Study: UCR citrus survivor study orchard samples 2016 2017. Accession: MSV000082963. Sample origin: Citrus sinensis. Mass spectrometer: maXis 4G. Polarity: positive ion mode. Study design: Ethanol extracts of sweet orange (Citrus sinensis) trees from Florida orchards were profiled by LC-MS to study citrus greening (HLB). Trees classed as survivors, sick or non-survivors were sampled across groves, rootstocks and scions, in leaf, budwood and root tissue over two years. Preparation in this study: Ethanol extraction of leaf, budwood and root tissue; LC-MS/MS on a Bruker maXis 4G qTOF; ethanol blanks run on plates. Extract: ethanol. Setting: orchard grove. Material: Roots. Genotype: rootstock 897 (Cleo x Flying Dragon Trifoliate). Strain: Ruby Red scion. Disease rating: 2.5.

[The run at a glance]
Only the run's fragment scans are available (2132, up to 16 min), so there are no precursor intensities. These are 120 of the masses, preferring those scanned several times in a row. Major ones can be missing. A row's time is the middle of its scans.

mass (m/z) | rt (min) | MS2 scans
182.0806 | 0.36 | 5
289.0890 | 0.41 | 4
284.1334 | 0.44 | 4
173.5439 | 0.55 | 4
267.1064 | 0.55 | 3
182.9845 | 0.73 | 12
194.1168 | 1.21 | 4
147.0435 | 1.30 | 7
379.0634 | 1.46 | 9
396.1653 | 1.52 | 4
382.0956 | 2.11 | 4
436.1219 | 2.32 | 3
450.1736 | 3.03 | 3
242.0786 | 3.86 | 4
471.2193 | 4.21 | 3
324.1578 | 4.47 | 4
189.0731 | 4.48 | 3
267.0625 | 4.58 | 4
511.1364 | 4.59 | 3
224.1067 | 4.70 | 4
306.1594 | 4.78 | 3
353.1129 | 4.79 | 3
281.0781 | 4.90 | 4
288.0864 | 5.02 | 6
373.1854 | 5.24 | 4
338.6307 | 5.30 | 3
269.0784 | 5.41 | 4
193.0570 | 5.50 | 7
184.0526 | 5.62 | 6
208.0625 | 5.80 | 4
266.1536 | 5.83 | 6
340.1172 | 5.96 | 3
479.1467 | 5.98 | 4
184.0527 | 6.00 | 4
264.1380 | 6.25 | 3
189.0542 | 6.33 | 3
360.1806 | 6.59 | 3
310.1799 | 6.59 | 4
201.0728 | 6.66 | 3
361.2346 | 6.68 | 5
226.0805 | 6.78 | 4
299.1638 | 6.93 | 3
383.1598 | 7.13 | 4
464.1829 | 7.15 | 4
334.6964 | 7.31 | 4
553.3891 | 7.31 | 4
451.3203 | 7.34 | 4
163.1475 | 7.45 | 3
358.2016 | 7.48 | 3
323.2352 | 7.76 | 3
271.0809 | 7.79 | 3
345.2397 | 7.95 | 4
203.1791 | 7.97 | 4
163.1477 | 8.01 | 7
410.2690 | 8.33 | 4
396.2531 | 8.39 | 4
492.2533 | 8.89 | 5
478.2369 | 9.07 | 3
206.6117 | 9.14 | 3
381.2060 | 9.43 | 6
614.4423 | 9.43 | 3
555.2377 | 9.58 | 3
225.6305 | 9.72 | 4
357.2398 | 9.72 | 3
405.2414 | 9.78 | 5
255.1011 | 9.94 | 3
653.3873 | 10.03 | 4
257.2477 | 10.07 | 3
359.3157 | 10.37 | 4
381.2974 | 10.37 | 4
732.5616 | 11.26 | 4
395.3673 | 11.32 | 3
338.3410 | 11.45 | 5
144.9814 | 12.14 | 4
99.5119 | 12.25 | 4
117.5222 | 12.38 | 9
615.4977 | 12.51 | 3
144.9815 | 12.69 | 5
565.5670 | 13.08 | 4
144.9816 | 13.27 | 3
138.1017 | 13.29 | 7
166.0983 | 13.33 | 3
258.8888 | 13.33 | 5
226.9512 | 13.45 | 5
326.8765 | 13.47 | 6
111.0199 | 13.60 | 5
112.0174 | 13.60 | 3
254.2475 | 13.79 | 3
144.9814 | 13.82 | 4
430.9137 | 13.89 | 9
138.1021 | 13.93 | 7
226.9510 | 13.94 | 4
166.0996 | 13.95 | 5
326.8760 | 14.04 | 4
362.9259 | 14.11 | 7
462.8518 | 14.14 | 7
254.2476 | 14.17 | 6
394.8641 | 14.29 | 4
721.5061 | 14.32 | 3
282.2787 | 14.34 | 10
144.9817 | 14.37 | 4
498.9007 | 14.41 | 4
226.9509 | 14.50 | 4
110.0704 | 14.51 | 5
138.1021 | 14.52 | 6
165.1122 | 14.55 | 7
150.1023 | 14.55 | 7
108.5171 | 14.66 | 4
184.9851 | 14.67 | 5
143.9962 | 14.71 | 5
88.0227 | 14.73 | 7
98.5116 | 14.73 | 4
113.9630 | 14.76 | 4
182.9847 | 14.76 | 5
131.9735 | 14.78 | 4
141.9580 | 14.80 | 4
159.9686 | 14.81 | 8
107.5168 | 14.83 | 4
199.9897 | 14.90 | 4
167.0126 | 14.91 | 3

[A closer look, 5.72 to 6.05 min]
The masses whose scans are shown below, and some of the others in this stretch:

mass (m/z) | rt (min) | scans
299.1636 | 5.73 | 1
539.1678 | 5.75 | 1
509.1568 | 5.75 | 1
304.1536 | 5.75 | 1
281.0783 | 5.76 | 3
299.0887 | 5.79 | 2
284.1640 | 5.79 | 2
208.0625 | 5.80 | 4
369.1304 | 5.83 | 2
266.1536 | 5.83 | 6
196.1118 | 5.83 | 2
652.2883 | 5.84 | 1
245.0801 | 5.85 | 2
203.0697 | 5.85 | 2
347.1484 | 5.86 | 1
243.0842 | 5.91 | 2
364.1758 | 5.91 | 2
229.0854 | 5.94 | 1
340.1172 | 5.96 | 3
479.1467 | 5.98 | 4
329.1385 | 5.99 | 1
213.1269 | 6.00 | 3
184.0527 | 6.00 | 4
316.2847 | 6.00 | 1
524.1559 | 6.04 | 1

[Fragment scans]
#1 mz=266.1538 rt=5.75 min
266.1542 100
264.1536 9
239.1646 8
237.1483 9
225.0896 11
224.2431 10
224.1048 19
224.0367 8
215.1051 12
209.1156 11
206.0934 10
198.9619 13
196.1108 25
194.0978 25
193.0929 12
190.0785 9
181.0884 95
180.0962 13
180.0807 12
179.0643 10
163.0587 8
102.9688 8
Likely formula C18H19NO ([M+H]+, ion C18H20NO+).
Peaks: 180.0807 C13H10N+ loss of C5H10O; 196.1108 C14H14N+ loss of C4H6O; 224.1048 C15H14NO+ loss of C3H6; 266.1542 precursor

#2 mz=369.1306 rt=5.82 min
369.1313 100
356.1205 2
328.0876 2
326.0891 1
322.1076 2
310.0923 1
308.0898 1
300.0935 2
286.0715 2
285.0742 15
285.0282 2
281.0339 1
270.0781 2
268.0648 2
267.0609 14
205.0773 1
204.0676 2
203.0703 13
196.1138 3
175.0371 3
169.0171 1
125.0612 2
Likely formula C19H22O6 ([M+Na]+, ion C19H22NaO6+). Class: Coumarins and derivatives.
Structure candidates for C19H22O6 [M+Na]+, most likely first: CC(C)CC(=O)OC1c2c(ccc3ccc(=O)oc23)OC(C)(C)C1O, p=0.14; CCC(C)C(=O)OC1c2c(ccc3ccc(=O)oc23)OC(C)(C)C1O, p=0.05; CC(C)CC(=O)OC1C(O)c2c(ccc3ccc(=O)oc23)OC1(C)C, p=0.05; other, p=0.76
Peaks: 203.0703 C12H11O3+ loss of C7H11NaO3; 267.0609 C14H12NaO4+ loss of C5H10O2; 369.1313 precursor

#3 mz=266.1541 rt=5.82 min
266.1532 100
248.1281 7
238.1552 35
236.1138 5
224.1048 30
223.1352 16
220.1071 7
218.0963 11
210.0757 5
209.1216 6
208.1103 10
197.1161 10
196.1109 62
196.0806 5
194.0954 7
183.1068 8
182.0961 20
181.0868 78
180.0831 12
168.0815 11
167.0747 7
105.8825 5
The ion is C18H20NO+.
Peaks: 182.0961 C13H12N+ loss of C5H8O; 194.0954 C14H12N+ loss of C4H8O; 196.1109 C14H14N+ loss of C4H6O; 208.1103 C15H14N+ loss of C3H6O; 218.0963 C16H12N+; 224.1048 C15H14NO+ loss of C3H6; 266.1532 precursor

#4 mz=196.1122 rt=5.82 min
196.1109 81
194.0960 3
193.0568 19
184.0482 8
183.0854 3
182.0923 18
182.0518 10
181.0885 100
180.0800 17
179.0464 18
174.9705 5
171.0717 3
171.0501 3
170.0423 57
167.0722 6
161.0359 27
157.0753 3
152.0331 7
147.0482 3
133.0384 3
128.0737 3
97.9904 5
Ion formula probably C14H14N+.

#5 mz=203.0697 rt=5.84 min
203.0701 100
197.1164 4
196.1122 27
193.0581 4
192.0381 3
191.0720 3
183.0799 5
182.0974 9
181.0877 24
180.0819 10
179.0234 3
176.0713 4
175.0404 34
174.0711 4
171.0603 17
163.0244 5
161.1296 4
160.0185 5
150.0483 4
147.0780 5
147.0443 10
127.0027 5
The ion is C12H11O3+. A better scan would help confirm this.

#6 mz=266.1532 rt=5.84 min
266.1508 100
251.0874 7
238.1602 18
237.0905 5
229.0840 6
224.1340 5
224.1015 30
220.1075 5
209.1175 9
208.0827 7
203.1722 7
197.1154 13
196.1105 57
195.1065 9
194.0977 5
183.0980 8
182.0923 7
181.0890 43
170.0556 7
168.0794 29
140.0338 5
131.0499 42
Likely formula C18H19NO ([M+H]+, ion C18H20NO+).
Peaks: 131.0499 C9H7O+ loss of C9H13N; 168.0794 C12H10N+ loss of C6H10O; 196.1105 C14H14N+ loss of C4H6O; 266.1508 precursor

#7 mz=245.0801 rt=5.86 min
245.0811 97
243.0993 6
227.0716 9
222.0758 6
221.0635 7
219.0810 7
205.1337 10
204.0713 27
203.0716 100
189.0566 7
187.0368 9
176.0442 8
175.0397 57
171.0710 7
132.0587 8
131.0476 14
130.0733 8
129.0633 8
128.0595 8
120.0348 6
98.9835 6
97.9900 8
The ion is C14H13O4+. A better scan would help confirm this.

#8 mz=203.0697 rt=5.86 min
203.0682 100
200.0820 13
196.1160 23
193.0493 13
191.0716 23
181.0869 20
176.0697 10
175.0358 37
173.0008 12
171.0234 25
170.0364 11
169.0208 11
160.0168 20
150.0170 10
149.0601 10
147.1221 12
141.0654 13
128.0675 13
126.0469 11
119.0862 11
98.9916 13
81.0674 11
Ion formula probably C12H11O3+. A better scan would help confirm this. Much of the strong signal is not assigned to this ion.

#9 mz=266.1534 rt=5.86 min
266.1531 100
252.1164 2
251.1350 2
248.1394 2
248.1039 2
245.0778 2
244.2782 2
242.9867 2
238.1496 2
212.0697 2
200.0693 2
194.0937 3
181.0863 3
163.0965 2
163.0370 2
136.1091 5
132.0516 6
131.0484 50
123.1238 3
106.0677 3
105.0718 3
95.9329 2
Ion formula probably C18H20NO+.
Peaks: 131.0484 C9H7O+ loss of C9H13N; 194.0937 C14H12N+ loss of C4H8O; 266.1531 precursor

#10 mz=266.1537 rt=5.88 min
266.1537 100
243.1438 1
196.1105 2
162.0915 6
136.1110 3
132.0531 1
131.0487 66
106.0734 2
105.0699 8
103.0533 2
The ion is C18H20NO+. Class: Cinnamic acids and derivatives.
Peaks: 105.0699 C8H9+ loss of C10H11NO; 131.0487 C9H7O+ loss of C9H13N; 136.1110 C9H14N+ loss of C9H6O; 162.0915 C10H12NO+ loss of C8H8; 266.1537 precursor

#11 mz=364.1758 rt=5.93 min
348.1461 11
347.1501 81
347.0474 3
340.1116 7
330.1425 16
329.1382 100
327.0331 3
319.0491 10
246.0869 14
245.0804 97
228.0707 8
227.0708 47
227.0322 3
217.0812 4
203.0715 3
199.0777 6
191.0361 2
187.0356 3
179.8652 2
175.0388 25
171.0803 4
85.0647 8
Comes out with scan 2, and the two masses fit one molecule, C19H22O6, as [M+Na]+ there and [M+NH4]+ here. Tentatively CC(C)CC(=O)OC1C(O)c2c(ccc3ccc(=O)oc23)OC1(C)C or a related isomer (C19H22O6, [M+NH4]+). Class: Coumarins and derivatives.
Structure candidates for C19H22O6 [M+NH4]+, most likely first: CC(C)CC(=O)OC1C(O)c2c(ccc3ccc(=O)oc23)OC1(C)C, p=0.34; CC(C)CC(=O)OC1c2c(ccc3ccc(=O)oc23)OC(C)(C)C1O, p=0.08; CCC(C)C(=O)OC1C(O)c2c(ccc3ccc(=O)oc23)OC1(C)C, p=0.06; CCC(C)C(=O)OC1c2c(ccc3ccc(=O)oc23)OC(C)(C)C1O, p=0.03; other, p=0.49
Peaks: 85.0647 C5H9O+; 175.0388 C10H7O3+ loss of C9H19NO3; 245.0804 C14H13O4+ loss of C5H13NO2; 329.1382 C19H21O5+ loss of H2O + NH3; 347.1501 C19H23O6+ loss of NH3

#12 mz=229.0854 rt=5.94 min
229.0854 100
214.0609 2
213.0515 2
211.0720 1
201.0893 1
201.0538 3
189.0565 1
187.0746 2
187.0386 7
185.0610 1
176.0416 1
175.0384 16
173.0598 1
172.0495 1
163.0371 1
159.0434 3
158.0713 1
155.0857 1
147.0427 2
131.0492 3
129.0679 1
Likely formula C14H12O3 ([M+H]+, ion C14H13O3+). Class: Coumarins and derivatives.
Structure candidates for C14H12O3 [M+H]+, most likely first: Seselin, CC1(C)C=Cc2c(ccc3ccc(=O)oc23)O1, p=0.19; Xanthyletin, CC1(C)C=Cc2cc3ccc(=O)oc3cc2O1, p=0.11; other, p=0.70
Peaks: 129.0679 C10H9+ loss of C4H4O3; 131.0492 C9H7O+ loss of C5H6O2; 147.0427 C9H7O2+ loss of C5H6O; 155.0857 C12H11+ loss of C2H2O3; 159.0434 C10H7O2+ loss of C4H6O; 163.0371 C9H7O3+ loss of C5H6; 173.0598 C11H9O2+ loss of C3H4O; 175.0384 C10H7O3+ loss of C4H6; 187.0386 C11H7O3+ loss of C3H6; 187.0746 C12H11O2+ loss of C2H2O; 201.0538 C12H9O3+ loss of C2H4; 201.0893 C13H13O2+ loss of CO; 229.0854 precursor

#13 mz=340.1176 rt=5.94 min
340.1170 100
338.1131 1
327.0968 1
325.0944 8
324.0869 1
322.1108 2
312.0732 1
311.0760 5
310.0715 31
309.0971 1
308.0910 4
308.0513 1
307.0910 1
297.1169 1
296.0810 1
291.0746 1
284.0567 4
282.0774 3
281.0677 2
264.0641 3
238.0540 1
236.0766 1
Likely formula C19H17NO5 ([M+H]+, ion C19H18NO5+). Class: Quinolines and derivatives.
Structure candidates for C19H17NO5 [M+H]+, most likely first: COc1c(O)ccc2c(=O)c3c(O)cc4c(c3[nH]c12)C=CC(C)(C)O4, p=0.20; Citracridone III, Cn1c2c(O)c(O)ccc2c(=O)c2c(O)cc3c(c21)C=CC(C)(C)O3, p=0.05; other, p=0.75
Peaks: 264.0641 C16H10NO3+ loss of C3H8O2; 308.0910 C18H14NO4+ loss of CH4O; 310.0715 C17H12NO5+ loss of C2H6

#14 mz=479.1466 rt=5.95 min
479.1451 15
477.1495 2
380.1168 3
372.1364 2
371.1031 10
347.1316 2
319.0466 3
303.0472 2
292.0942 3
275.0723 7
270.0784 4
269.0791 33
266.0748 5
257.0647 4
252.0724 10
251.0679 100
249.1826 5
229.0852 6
The ion is C28H24NaO6+. Class: Coumarins and derivatives.
Peaks: 229.0852 C14H13O3+; 479.1451 precursor

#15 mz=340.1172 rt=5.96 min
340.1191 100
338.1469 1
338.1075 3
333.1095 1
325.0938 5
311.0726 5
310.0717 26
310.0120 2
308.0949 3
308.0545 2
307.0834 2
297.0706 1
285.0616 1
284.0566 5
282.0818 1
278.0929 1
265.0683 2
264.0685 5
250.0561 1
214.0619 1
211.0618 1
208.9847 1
Likely formula C19H17NO5 ([M+H]+, ion C19H18NO5+). A better scan would help confirm this.
Peaks: 310.0717 C17H12NO5+ loss of C2H6; 340.1191 precursor

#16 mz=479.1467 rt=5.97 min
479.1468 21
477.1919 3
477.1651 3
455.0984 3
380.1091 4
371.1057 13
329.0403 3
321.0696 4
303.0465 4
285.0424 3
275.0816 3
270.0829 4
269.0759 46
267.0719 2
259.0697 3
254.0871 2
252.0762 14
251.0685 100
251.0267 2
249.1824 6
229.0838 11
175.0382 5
The ion is C28H24NaO6+.
Peaks: 175.0382 C10H7O3+; 269.0759 C14H14NaO4+; 479.1468 precursor

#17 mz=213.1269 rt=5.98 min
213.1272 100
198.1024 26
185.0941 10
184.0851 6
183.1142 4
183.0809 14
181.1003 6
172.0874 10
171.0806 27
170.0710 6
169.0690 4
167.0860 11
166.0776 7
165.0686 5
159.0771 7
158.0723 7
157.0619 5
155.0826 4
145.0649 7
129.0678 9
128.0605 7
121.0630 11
The ion is C15H17O+.
Peaks: 121.0630 C8H9O+ loss of C7H8; 129.0678 C10H9+ loss of C5H8O; 145.0649 C10H9O+ loss of C5H8; 165.0686 C13H9+; 167.0860 C13H11+ loss of C2H6O; 171.0806 C12H11O+ loss of C3H6; 181.1003 C14H13+ loss of CH4O; 183.0809 C13H11O+ loss of C2H6; 185.0941 C13H13O+ loss of C2H4; 213.1272 precursor

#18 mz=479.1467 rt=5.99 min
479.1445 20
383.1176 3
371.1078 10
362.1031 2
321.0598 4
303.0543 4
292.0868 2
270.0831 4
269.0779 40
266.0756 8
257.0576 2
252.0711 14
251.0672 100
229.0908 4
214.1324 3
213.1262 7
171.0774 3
The ion is C28H24NaO6+. Class: Coumarins and derivatives.
Peaks: 213.1262 C15H17O+; 371.1078 C27H15O2+; 479.1445 precursor

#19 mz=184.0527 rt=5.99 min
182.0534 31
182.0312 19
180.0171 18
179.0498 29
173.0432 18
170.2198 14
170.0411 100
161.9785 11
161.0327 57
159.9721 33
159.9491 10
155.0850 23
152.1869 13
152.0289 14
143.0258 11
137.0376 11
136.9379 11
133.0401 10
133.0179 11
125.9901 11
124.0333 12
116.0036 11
No confident formula. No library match.

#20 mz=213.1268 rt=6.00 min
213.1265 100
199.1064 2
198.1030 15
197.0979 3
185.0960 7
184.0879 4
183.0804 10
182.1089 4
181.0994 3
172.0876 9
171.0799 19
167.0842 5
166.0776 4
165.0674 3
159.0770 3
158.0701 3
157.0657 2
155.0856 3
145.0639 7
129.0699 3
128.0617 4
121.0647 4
The ion is C15H17O+.
Peaks: 121.0647 C8H9O+ loss of C7H8; 129.0699 C10H9+ loss of C5H8O; 145.0639 C10H9O+ loss of C5H8; 155.0856 C12H11+ loss of C3H6O; 167.0842 C13H11+ loss of C2H6O; 171.0799 C12H11O+ loss of C3H6; 181.0994 C14H13+ loss of CH4O; 183.0804 C13H11O+ loss of C2H6; 185.0960 C13H13O+ loss of C2H4; 213.1265 precursor

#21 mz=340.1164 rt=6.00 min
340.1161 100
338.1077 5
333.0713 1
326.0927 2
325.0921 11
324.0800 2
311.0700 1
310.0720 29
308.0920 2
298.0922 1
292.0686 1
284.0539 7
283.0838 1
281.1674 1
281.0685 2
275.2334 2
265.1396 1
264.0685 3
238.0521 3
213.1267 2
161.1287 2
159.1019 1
Ion formula probably C17H19NNaO5+.

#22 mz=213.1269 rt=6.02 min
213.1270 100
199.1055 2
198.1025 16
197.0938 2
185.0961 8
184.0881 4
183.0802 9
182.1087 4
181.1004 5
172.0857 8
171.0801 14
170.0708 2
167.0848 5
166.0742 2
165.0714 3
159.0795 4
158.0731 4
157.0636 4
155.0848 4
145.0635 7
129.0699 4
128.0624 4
The ion is C15H17O+.
Peaks: 129.0699 C10H9+ loss of C5H8O; 145.0635 C10H9O+ loss of C5H8; 155.0848 C12H11+ loss of C3H6O; 157.0636 C11H9O+ loss of C4H8; 159.0795 C11H11O+ loss of C4H6; 167.0848 C13H11+ loss of C2H6O; 171.0801 C12H11O+ loss of C3H6; 181.1004 C14H13+ loss of CH4O; 183.0802 C13H11O+ loss of C2H6; 185.0961 C13H13O+ loss of C2H4; 197.0938 C14H13O+ loss of CH4; 213.1270 precursor

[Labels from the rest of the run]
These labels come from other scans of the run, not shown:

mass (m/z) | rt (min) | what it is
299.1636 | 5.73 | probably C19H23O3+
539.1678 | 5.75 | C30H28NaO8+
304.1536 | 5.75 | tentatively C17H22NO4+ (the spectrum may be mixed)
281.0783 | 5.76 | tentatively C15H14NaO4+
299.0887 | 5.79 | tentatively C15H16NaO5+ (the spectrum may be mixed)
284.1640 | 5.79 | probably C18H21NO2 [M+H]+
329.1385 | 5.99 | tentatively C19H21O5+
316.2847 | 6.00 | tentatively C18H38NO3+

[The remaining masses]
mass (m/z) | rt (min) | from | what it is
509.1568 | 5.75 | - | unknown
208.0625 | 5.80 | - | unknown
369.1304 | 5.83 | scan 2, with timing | probably [M+Na]+ of the molecule that gives 364.1758 (C19H22O6)
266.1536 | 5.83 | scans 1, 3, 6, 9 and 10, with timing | probably [M+H-H2O]+ of the molecule that gives 284.1640 (C18H21NO2)
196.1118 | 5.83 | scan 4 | tentatively C14H14N+
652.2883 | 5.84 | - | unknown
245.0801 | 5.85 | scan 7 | probably C14H13O4+
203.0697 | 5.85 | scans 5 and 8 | probably C12H11O3+
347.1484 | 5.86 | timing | probably [M+H]+ of the molecule that gives 364.1758 (C19H22O6)
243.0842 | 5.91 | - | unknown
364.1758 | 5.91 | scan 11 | tentatively CC(C)CC(=O)OC1C(O)c2c(ccc3ccc(=O)oc23)OC1(C)C or an isomer, C19H22O6 [M+NH4]+
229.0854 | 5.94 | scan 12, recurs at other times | probably C14H12O3 [M+H]+ (perhaps background, or a peak's tail)
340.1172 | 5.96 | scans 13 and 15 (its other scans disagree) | probably C19H17NO5 [M+H]+
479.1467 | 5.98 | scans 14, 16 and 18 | C28H24NaO6+
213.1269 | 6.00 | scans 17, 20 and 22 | C15H17O+
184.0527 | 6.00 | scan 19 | unknown
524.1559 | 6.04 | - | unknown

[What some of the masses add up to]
- At 5.79 min, 2 masses probably come from one molecule, C18H21NO2: 284.1640 [M+H]+ and 266.1536 [M+H-H2O]+.
- At 5.91 min, 3 masses probably come from one molecule, tentatively CC(C)CC(=O)OC1C(O)c2c(ccc3ccc(=O)oc23)OC1(C)C or an isomer (C19H22O6): 364.1758 [M+NH4]+, 347.1484 [M+H]+ and 369.1304 [M+Na]+.